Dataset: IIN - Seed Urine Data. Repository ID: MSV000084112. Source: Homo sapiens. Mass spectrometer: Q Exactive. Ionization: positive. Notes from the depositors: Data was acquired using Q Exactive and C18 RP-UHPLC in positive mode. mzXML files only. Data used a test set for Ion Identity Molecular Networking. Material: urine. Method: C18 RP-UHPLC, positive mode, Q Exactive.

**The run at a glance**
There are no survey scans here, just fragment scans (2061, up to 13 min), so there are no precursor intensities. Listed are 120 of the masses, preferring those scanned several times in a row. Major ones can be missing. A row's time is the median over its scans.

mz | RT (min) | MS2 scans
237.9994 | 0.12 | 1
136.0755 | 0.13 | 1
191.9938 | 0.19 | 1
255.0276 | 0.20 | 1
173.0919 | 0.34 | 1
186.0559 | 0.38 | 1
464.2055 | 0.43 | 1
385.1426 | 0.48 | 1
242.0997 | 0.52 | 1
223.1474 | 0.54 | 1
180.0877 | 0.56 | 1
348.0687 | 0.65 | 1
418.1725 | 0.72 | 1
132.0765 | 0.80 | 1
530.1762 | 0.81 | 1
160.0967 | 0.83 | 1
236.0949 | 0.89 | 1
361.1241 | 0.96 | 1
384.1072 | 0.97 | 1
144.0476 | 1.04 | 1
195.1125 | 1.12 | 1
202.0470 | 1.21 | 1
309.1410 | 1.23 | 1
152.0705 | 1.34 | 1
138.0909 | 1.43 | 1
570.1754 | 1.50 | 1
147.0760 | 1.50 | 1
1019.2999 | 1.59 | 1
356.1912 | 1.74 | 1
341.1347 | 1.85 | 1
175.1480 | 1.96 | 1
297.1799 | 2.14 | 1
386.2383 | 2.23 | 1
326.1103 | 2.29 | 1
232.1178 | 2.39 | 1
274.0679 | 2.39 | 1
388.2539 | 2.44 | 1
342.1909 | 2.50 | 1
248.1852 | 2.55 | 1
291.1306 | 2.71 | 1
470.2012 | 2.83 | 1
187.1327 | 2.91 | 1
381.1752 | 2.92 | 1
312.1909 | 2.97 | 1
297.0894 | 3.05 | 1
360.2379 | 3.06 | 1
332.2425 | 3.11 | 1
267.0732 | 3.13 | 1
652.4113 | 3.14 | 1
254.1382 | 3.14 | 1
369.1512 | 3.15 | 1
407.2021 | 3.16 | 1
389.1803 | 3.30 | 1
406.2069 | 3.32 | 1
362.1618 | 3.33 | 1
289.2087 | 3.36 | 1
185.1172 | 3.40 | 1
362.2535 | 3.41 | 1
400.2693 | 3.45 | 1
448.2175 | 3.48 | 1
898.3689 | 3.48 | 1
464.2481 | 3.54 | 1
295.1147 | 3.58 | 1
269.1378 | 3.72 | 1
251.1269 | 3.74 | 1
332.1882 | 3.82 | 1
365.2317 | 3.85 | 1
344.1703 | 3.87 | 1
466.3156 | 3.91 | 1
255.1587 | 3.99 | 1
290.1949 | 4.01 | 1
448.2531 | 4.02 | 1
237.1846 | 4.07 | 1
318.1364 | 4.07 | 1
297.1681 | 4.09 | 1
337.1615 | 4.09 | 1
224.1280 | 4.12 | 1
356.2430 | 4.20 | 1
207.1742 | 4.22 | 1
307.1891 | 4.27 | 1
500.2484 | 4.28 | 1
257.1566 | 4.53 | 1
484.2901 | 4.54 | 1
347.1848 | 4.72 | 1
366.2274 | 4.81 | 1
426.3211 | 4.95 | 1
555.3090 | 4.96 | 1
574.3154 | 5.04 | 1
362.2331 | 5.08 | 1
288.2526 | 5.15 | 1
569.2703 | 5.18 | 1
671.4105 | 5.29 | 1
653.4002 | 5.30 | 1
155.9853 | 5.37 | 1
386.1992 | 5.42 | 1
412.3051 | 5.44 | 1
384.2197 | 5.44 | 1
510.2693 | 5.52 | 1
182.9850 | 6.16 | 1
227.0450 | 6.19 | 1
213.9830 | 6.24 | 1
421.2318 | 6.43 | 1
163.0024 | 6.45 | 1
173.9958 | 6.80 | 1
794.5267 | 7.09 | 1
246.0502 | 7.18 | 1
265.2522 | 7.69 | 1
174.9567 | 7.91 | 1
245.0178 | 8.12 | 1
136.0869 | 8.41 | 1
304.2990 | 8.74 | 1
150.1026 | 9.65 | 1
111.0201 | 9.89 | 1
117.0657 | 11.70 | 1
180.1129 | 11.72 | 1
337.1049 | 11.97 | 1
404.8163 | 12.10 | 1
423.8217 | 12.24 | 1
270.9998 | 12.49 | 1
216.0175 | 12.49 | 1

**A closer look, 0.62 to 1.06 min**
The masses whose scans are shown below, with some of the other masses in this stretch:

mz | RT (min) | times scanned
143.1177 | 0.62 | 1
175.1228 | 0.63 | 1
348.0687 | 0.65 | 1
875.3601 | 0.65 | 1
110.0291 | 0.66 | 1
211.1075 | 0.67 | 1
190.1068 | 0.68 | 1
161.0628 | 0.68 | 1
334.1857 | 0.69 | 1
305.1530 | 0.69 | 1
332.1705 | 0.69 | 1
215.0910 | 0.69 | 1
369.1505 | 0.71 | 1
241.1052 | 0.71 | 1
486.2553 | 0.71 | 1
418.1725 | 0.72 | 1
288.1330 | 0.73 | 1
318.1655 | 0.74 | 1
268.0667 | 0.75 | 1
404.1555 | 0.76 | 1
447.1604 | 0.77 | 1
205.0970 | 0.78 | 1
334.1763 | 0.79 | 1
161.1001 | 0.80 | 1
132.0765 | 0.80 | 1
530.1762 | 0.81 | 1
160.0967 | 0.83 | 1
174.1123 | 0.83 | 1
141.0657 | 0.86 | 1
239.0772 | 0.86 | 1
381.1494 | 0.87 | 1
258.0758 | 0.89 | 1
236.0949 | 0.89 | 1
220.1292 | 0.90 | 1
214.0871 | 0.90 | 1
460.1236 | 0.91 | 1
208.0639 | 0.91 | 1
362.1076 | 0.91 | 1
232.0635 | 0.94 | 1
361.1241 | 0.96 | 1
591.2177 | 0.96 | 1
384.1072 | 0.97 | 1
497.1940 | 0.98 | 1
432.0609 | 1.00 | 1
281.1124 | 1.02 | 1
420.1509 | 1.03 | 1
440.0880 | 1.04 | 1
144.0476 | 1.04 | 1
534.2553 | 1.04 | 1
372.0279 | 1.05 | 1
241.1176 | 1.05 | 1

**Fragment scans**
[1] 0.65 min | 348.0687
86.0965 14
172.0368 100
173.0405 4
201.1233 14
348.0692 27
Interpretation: Likely formula C14H15NO8 ([M+Na]+, ion C14H15NNaO8+). Estimated probability 0.86. Class: Organooxygen compounds.
Peak assignments: 172.0368: C8H7NNaO2+ loss of C6H8O6 | 348.0692: precursor
Possible structures for C14H15NO8 [M+Na]+ (probability): Dihyroxy-1H-indole glucuronide I, O=C(O)C1OC(Oc2cc3[nH]ccc3cc2O)C(O)C(O)C1O: 8% | O=C1Nc2ccccc2C1OC1OC(C(=O)O)C(O)C(O)C1O (in silico): 5% | other: 87%

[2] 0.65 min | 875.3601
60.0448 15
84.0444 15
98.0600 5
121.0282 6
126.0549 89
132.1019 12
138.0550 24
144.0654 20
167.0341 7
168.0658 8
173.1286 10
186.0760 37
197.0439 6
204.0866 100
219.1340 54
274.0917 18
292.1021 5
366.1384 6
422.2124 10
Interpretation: Best ion formula, uncertain: C34H59N4O22+. Estimated probability 0.68.
Peak assignments: 60.0448: C2H6NO+ | 84.0444: C4H6NO+ | 98.0600: C5H8NO+ | 121.0282: C7H5O2+ | 126.0549: C6H8NO2+ | 132.1019: C6H14NO2+ | 138.0550: C7H8NO2+ | 144.0654: C6H10NO3+ | 167.0341: C8H7O4+ | 168.0658: C8H10NO3+ | 173.1286: C8H17N2O2+ | 186.0760: C8H12NO4+ | 197.0439: C9H9O5+ | 204.0866: C8H14NO5+ | 219.1340: C9H19N2O4+ | 274.0917: C11H16NO7+ | 292.1021: C11H18NO8+ | 366.1384: C14H24NO10+

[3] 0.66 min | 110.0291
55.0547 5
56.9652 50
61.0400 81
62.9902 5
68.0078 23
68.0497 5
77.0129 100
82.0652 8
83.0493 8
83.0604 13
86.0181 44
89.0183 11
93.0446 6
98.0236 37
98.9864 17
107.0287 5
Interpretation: No annotation.

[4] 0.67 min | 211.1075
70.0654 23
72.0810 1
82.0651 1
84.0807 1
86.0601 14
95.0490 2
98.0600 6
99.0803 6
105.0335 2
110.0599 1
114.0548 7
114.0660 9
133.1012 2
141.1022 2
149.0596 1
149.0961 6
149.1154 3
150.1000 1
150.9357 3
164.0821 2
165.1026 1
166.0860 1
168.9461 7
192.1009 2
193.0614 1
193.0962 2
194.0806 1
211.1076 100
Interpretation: Likely formula C10H14N2O3 ([M+H]+, ion C10H15N2O3+). Estimated probability 0.82. Class: Carboxylic acids and derivatives.
Peak assignments: 70.0654: C4H8N+ loss of C6H7NO3 | 72.0810: C4H10N+ loss of C6H5NO3 | 82.0651: C5H8N+ loss of C5H7NO3 | 84.0807: C5H10N+ loss of C5H5NO3 | 86.0601: C4H8NO+ loss of C6H7NO2 | 95.0490: C6H7O+ loss of C4H8N2O2 | 98.0600: C5H8NO+ loss of C5H7NO2 | 99.0803: C6H11O+ loss of C4H4N2O2 | 105.0335: C7H5O+ loss of C3H10N2O2 | 110.0599: C6H8NO+ loss of C4H7NO2 | 114.0548: C5H8NO2+ loss of C5H7NO | 141.1022: C7H13N2O+ loss of C3H2O2 | 149.0596: C9H9O2+ loss of CH6N2O | 165.1026: C9H13N2O+ loss of CH2O2 | 166.0860: C9H12NO2+ loss of CH3NO | 193.0962: C10H13N2O2+ loss of H2O | 194.0806: C10H12NO3+ loss of NH3 | 211.1076: precursor
Possible structures for C10H14N2O3 [M+H]+ (probability): Cyclic-Pro-hyp, O=C1C2CC(O)CN2C(=O)C2CCCN12: 30% | C=CCC1C(=O)N2CCCC2C(=O)N1O: 3% | other: 67%

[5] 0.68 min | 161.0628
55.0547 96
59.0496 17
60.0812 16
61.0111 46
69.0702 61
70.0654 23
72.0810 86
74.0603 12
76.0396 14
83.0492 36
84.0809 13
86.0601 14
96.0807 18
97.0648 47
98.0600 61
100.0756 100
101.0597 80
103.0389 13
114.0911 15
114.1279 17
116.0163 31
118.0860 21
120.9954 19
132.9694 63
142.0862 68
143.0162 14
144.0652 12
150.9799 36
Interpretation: By mass alone: 101.0597 C5H9O2+, 100.0756 C5H10NO+, 98.0600 C5H8NO+, 97.0648 C6H9O+, 86.0601 C4H8NO+, 84.0809 C5H10N+, 83.0492 C5H7O+, 69.0702 C5H9+, 59.0496 C3H7O+, 55.0547 C4H7+.

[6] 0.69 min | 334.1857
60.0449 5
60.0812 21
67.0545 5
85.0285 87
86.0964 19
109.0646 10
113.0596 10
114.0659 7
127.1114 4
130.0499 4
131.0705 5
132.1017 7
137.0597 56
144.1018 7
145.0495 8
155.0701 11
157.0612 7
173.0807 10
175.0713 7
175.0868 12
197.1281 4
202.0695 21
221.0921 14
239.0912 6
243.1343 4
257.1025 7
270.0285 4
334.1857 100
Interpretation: Likely the lipid CAR 8:1;O3 (C15H27NO7, [M+H]+). Estimated probability 0.77.
Peak assignments: 60.0449: C2H6NO+ | 60.0812: C3H10N+ | 67.0545: C5H7+ | 85.0285: C4H5O2+ | 86.0964: C5H12N+ | 109.0646: C7H9O+ | 113.0596: C6H9O2+ | 127.1114: C8H15O+ | 130.0499: C5H8NO3+ | 131.0705: C6H11O3+ | 132.1017: C6H14NO2+ | 137.0597: C8H9O2+ | 144.1018: C7H14NO2+ loss of C8H14O5 | 145.0495: C6H9O4+ loss of C9H19NO3 | 155.0701: C8H11O3+ loss of C7H17NO4 | 173.0807: C8H13O4+ loss of C7H15NO3 | 239.0912: C12H15O5+ | 257.1025: C12H17O6+ | 334.1857: precursor

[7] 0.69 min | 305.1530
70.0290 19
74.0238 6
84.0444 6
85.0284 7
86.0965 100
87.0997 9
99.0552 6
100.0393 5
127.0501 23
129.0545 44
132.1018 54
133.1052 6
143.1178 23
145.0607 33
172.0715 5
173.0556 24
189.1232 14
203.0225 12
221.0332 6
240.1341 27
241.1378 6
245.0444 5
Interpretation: Candidate ion formulas, none certain: C13H25N2O4S+, score 0.33. By mass alone: 173.0556 C6H9N2O4+, 145.0607 C5H9N2O3+, 143.1178 C7H15N2O+, 132.1018 C6H14NO2+, 129.0545 C6H9O3+, 127.0501 C5H7N2O2+, 100.0393 C4H6NO2+, 99.0552 C4H7N2O+, 86.0965 C5H12N+, 85.0284 C4H5O2+, 84.0444 C4H6NO+, 74.0238 C2H4NO2+, 70.0290 C3H4NO+. Commonly read as 86.0965 (leucine or isoleucine immonium), though other structures fit.

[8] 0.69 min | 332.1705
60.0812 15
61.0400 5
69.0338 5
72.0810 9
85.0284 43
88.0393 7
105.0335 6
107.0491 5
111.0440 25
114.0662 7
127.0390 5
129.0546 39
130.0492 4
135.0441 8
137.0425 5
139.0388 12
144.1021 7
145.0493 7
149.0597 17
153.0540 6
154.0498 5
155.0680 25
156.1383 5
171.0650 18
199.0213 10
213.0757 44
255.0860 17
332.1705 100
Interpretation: Likely formula C15H25NO7 ([M+H]+, ion C15H26NO7+). Estimated probability 0.79.
Peak assignments: 60.0812: C3H10N+ | 69.0338: C4H5O+ | 72.0810: C4H10N+ | 85.0284: C4H5O2+ | 88.0393: C3H6NO2+ | 105.0335: C7H5O+ | 107.0491: C7H7O+ | 111.0440: C6H7O2+ | 127.0390: C6H7O3+ | 129.0546: C6H9O3+ | 130.0492: C5H8NO3+ | 135.0441: C8H7O2+ | 139.0388: C7H7O3+ loss of C8H19NO4 | 144.1021: C7H14NO2+ loss of C8H12O5 | 145.0493: C6H9O4+ loss of C9H17NO3 | 149.0597: C9H9O2+ | 153.0540: C8H9O3+ loss of C7H17NO4 | 154.0498: C7H8NO3+ loss of C8H18O4 | 156.1383: C9H18NO+ loss of C6H8O6 | 171.0650: C8H11O4+ loss of C7H15NO3 | 213.0757: C10H13O5+ loss of C5H13NO2 | 255.0860: C12H15O6+ | 332.1705: precursor

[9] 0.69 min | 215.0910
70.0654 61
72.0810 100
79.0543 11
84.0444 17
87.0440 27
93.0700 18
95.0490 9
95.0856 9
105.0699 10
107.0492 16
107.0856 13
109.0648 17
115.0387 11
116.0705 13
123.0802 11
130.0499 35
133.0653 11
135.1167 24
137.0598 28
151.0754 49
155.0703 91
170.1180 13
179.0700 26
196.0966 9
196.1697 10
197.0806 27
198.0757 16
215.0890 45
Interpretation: Neutral losses: H2O to 197.0806, 2 H2O to 179.0700, C2H4O2 to 155.0703, CH2O2 + H2O to 151.0754. By mass alone: 155.0703 C8H11O3+, 123.0802 C8H11O+, 115.0387 C5H7O3+, 109.0648 C7H9O+, 107.0856 C8H11+, 107.0492 C7H7O+, 105.0699 C8H9+, 95.0856 C7H11+, 95.0490 C6H7O+, 93.0700 C7H9+, 87.0440 C4H7O2+, 84.0444 C4H6NO+, 79.0543 C6H7+, 72.0810 C4H10N+, 70.0654 C4H8N+. Commonly read as 84.0444 (glutamate or glutamine fragment), 70.0654 (proline immonium), though other structures fit.

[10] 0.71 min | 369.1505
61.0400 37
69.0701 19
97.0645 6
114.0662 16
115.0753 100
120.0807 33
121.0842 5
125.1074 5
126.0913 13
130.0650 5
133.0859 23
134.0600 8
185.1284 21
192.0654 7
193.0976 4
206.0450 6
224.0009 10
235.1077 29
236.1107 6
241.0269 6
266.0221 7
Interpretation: Candidate ion formulas, none certain: C13H25N2O10+, score 0.13. By mass alone: 133.0859 C6H13O3+, 126.0913 C7H12NO+, 120.0807 C8H10N+, 115.0753 C6H11O2+, 114.0662 C4H8N3O+, 97.0645 C6H9O+, 69.0701 C5H9+. Commonly read as 133.0859 (polyethylene glycol unit), 120.0807 (phenylalanine immonium), though other structures fit.

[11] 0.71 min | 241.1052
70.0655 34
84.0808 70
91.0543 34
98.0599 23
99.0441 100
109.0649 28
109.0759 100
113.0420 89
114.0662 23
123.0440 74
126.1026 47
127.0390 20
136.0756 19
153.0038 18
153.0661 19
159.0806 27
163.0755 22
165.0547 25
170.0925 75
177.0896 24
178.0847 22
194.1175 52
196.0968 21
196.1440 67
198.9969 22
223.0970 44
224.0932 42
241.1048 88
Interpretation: Neutral losses: CH2O2 + H2O to 177.0896. By mass alone: 170.0925 C7H12N3O2+, 136.0756 C8H10NO+, 127.0390 C6H7O3+, 126.1026 C6H12N3+, 123.0440 C7H7O2+, 114.0662 C4H8N3O+, 109.0759 C6H9N2+, 109.0649 C7H9O+, 99.0441 C5H7O2+, 98.0599 C5H8NO+, 91.0543 C7H7+, 84.0808 C5H10N+, 70.0655 C4H8N+. Commonly read as 136.0756 (tyrosine immonium), 91.0543 (benzyl or tropylium), 84.0808 (lysine or pipecolate immonium), though other structures fit.

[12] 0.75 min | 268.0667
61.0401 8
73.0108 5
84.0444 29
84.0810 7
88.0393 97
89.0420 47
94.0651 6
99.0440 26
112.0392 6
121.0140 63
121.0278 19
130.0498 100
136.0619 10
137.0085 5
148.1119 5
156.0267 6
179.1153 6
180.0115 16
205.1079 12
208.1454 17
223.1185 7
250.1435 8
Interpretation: [M+H]+ of C9H17NO4S2; a weak lead is CSCCCS(=O)CC(NC(C)=O)C(=O)O or something close to it. Estimated probability 0.51. Class: Carboxylic acids and derivatives.
Peak assignments: 73.0108: C3H5S+ loss of C6H13NO4S | 84.0444: C4H6NO+ loss of C5H12O3S2 | 84.0810: C5H10N+ loss of C4H8O4S2 | 88.0393: C3H6NO2+ loss of C6H12O2S2 | 94.0651: C6H8N+ | 99.0440: C5H7O2+ loss of C4H11NO2S2 | 112.0392: C5H6NO2+ | 121.0140: C4H9S2+ loss of C5H9NO4 | 121.0278: C7H5O2+ | 130.0498: C5H8NO3+ loss of C4H10OS2 | 137.0085: C4H9OS2+ loss of C5H9NO3
Possible structures for C9H17NO4S2 [M+H]+ (probability): CSCCCS(=O)CC(NC(C)=O)C(=O)O: 35% | other: 65%

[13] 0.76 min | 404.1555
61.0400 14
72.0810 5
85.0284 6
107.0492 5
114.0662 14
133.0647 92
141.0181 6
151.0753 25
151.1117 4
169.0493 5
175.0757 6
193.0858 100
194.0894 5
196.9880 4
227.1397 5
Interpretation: Candidate ion formulas, none certain: C18H22N5O6+, score 0.27. By mass alone: 114.0662 C4H8N3O+, 85.0284 C4H5O2+.

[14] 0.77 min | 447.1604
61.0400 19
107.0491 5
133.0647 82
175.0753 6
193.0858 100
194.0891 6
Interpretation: Candidate ion formulas, none certain: C18H27N2O11+, score 0.84. Top candidate: [M+H]+ of C18H26N2O11. Assuming C18H27N2O11+: fragments: 193.0858 C11H13O3+, 175.0753 C11H11O2+, 133.0647 C9H9O+, 107.0491 C7H7O+.

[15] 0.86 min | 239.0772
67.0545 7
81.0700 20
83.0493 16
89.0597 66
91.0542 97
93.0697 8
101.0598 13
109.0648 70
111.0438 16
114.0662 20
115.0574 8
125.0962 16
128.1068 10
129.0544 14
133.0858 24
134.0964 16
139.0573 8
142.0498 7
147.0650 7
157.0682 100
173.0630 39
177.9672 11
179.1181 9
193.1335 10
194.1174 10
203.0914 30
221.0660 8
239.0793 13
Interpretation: Candidate ion formulas, none certain: C9H19O3S2+, score 0.65. Top candidate: [M+H]+ of C9H18O3S2. Assuming C9H19O3S2+: peaks explained: 221.0660 C9H17O2S2+, 173.0630 C8H13O2S+, 157.0682 C8H13OS+, 139.0573 C8H11S+, 133.0858 C6H13O3+, 129.0544 C6H9O3+, 125.0962 C8H13O+, 115.0574 C6H11S+, 111.0438 C6H7O2+, 109.0648 C7H9O+, 101.0598 C5H9O2+, 93.0697 C7H9+, 91.0542 C7H7+, 89.0597 C4H9O2+, 83.0493 C5H7O+, 81.0700 C6H9+, 67.0545 C5H7+.

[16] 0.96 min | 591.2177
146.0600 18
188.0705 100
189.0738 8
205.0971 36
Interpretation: Best ion formula, uncertain: C28H35N2O12+. Estimated probability 0.54.
Peak assignments: 146.0600: C9H8NO+ | 188.0705: C11H10NO2+ | 205.0971: C11H13N2O2+

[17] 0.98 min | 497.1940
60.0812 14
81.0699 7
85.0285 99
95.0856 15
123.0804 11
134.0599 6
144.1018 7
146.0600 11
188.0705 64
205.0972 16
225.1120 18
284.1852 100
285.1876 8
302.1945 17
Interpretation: Best ion formula, uncertain: C19H33N2O13+. Estimated probability 0.51.
Peak assignments: 60.0812: C3H10N+ | 81.0699: C6H9+ | 85.0285: C4H5O2+ | 95.0856: C7H11+ | 123.0804: C8H11O+ | 134.0599: C8H8NO+ | 144.1018: C7H14NO2+ | 146.0600: C9H8NO+ | 188.0705: C11H10NO2+ | 205.0972: C11H13N2O2+ | 225.1120: C12H17O4+ | 284.1852: C15H26NO4+

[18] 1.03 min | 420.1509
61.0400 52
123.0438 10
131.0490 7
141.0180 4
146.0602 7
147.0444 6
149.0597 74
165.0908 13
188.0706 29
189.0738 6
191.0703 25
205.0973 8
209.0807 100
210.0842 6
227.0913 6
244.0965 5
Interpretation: Composition C17H26NO11+; not identified further. Estimated probability 0.95.
Peak assignments: 123.0438: C7H7O2+ | 131.0490: C9H7O+ | 141.0180: C6H5O4+ | 147.0444: C9H7O2+ | 149.0597: C9H9O2+ | 165.0908: C10H13O2+ | 188.0706: C11H10NO2+ | 191.0703: C11H11O3+ | 209.0807: C11H13O4+ | 227.0913: C11H15O5+ loss of C6H11NO6 | 244.0965: C14H14NO3+

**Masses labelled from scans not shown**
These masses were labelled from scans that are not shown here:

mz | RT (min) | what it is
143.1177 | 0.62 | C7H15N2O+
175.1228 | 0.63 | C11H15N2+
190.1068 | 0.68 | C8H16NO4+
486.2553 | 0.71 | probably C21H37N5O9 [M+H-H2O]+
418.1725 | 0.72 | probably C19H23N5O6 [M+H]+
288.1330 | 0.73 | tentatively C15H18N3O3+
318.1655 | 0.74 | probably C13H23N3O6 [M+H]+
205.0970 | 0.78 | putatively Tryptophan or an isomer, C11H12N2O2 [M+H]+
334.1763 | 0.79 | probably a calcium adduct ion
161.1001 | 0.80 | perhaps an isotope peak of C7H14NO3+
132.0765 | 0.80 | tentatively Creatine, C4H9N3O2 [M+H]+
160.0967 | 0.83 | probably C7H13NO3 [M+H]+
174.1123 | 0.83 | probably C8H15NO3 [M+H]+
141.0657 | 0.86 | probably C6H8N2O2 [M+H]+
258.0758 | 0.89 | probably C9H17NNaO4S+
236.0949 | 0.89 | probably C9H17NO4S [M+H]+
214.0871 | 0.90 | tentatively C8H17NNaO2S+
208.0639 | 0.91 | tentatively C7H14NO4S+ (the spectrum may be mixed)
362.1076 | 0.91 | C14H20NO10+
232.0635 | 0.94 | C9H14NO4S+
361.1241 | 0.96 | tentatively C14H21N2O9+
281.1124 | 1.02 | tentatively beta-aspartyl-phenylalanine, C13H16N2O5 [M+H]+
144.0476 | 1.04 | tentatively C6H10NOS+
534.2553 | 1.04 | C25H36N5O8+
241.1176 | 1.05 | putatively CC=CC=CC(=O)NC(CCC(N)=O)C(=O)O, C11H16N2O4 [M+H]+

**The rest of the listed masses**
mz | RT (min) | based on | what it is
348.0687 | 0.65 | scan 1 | probably C14H15NO8 [M+Na]+
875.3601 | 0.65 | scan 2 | tentatively C34H59N4O22+
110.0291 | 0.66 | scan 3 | no label
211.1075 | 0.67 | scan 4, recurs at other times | probably C10H14N2O3 [M+H]+ (perhaps background, or a peak's tail)
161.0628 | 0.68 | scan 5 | no label
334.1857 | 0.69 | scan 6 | likely CAR 8:1;O3, C15H27NO7 [M+H]+
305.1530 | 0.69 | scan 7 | no label
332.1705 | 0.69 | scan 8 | probably C15H25NO7 [M+H]+
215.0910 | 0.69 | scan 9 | no label
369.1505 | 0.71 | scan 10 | no label
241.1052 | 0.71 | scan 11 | no label
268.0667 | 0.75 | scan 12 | tentatively CSCCCS(=O)CC(NC(C)=O)C(=O)O or an isomer, C9H17NO4S2 [M+H]+
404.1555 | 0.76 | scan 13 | no label
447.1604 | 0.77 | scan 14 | no label
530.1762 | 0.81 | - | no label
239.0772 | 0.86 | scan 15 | no label
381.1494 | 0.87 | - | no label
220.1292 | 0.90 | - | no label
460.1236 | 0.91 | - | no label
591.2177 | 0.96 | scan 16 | tentatively C28H35N2O12+
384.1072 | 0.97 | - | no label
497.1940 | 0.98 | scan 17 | tentatively C19H33N2O13+
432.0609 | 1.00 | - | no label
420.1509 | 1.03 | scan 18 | C17H26NO11+
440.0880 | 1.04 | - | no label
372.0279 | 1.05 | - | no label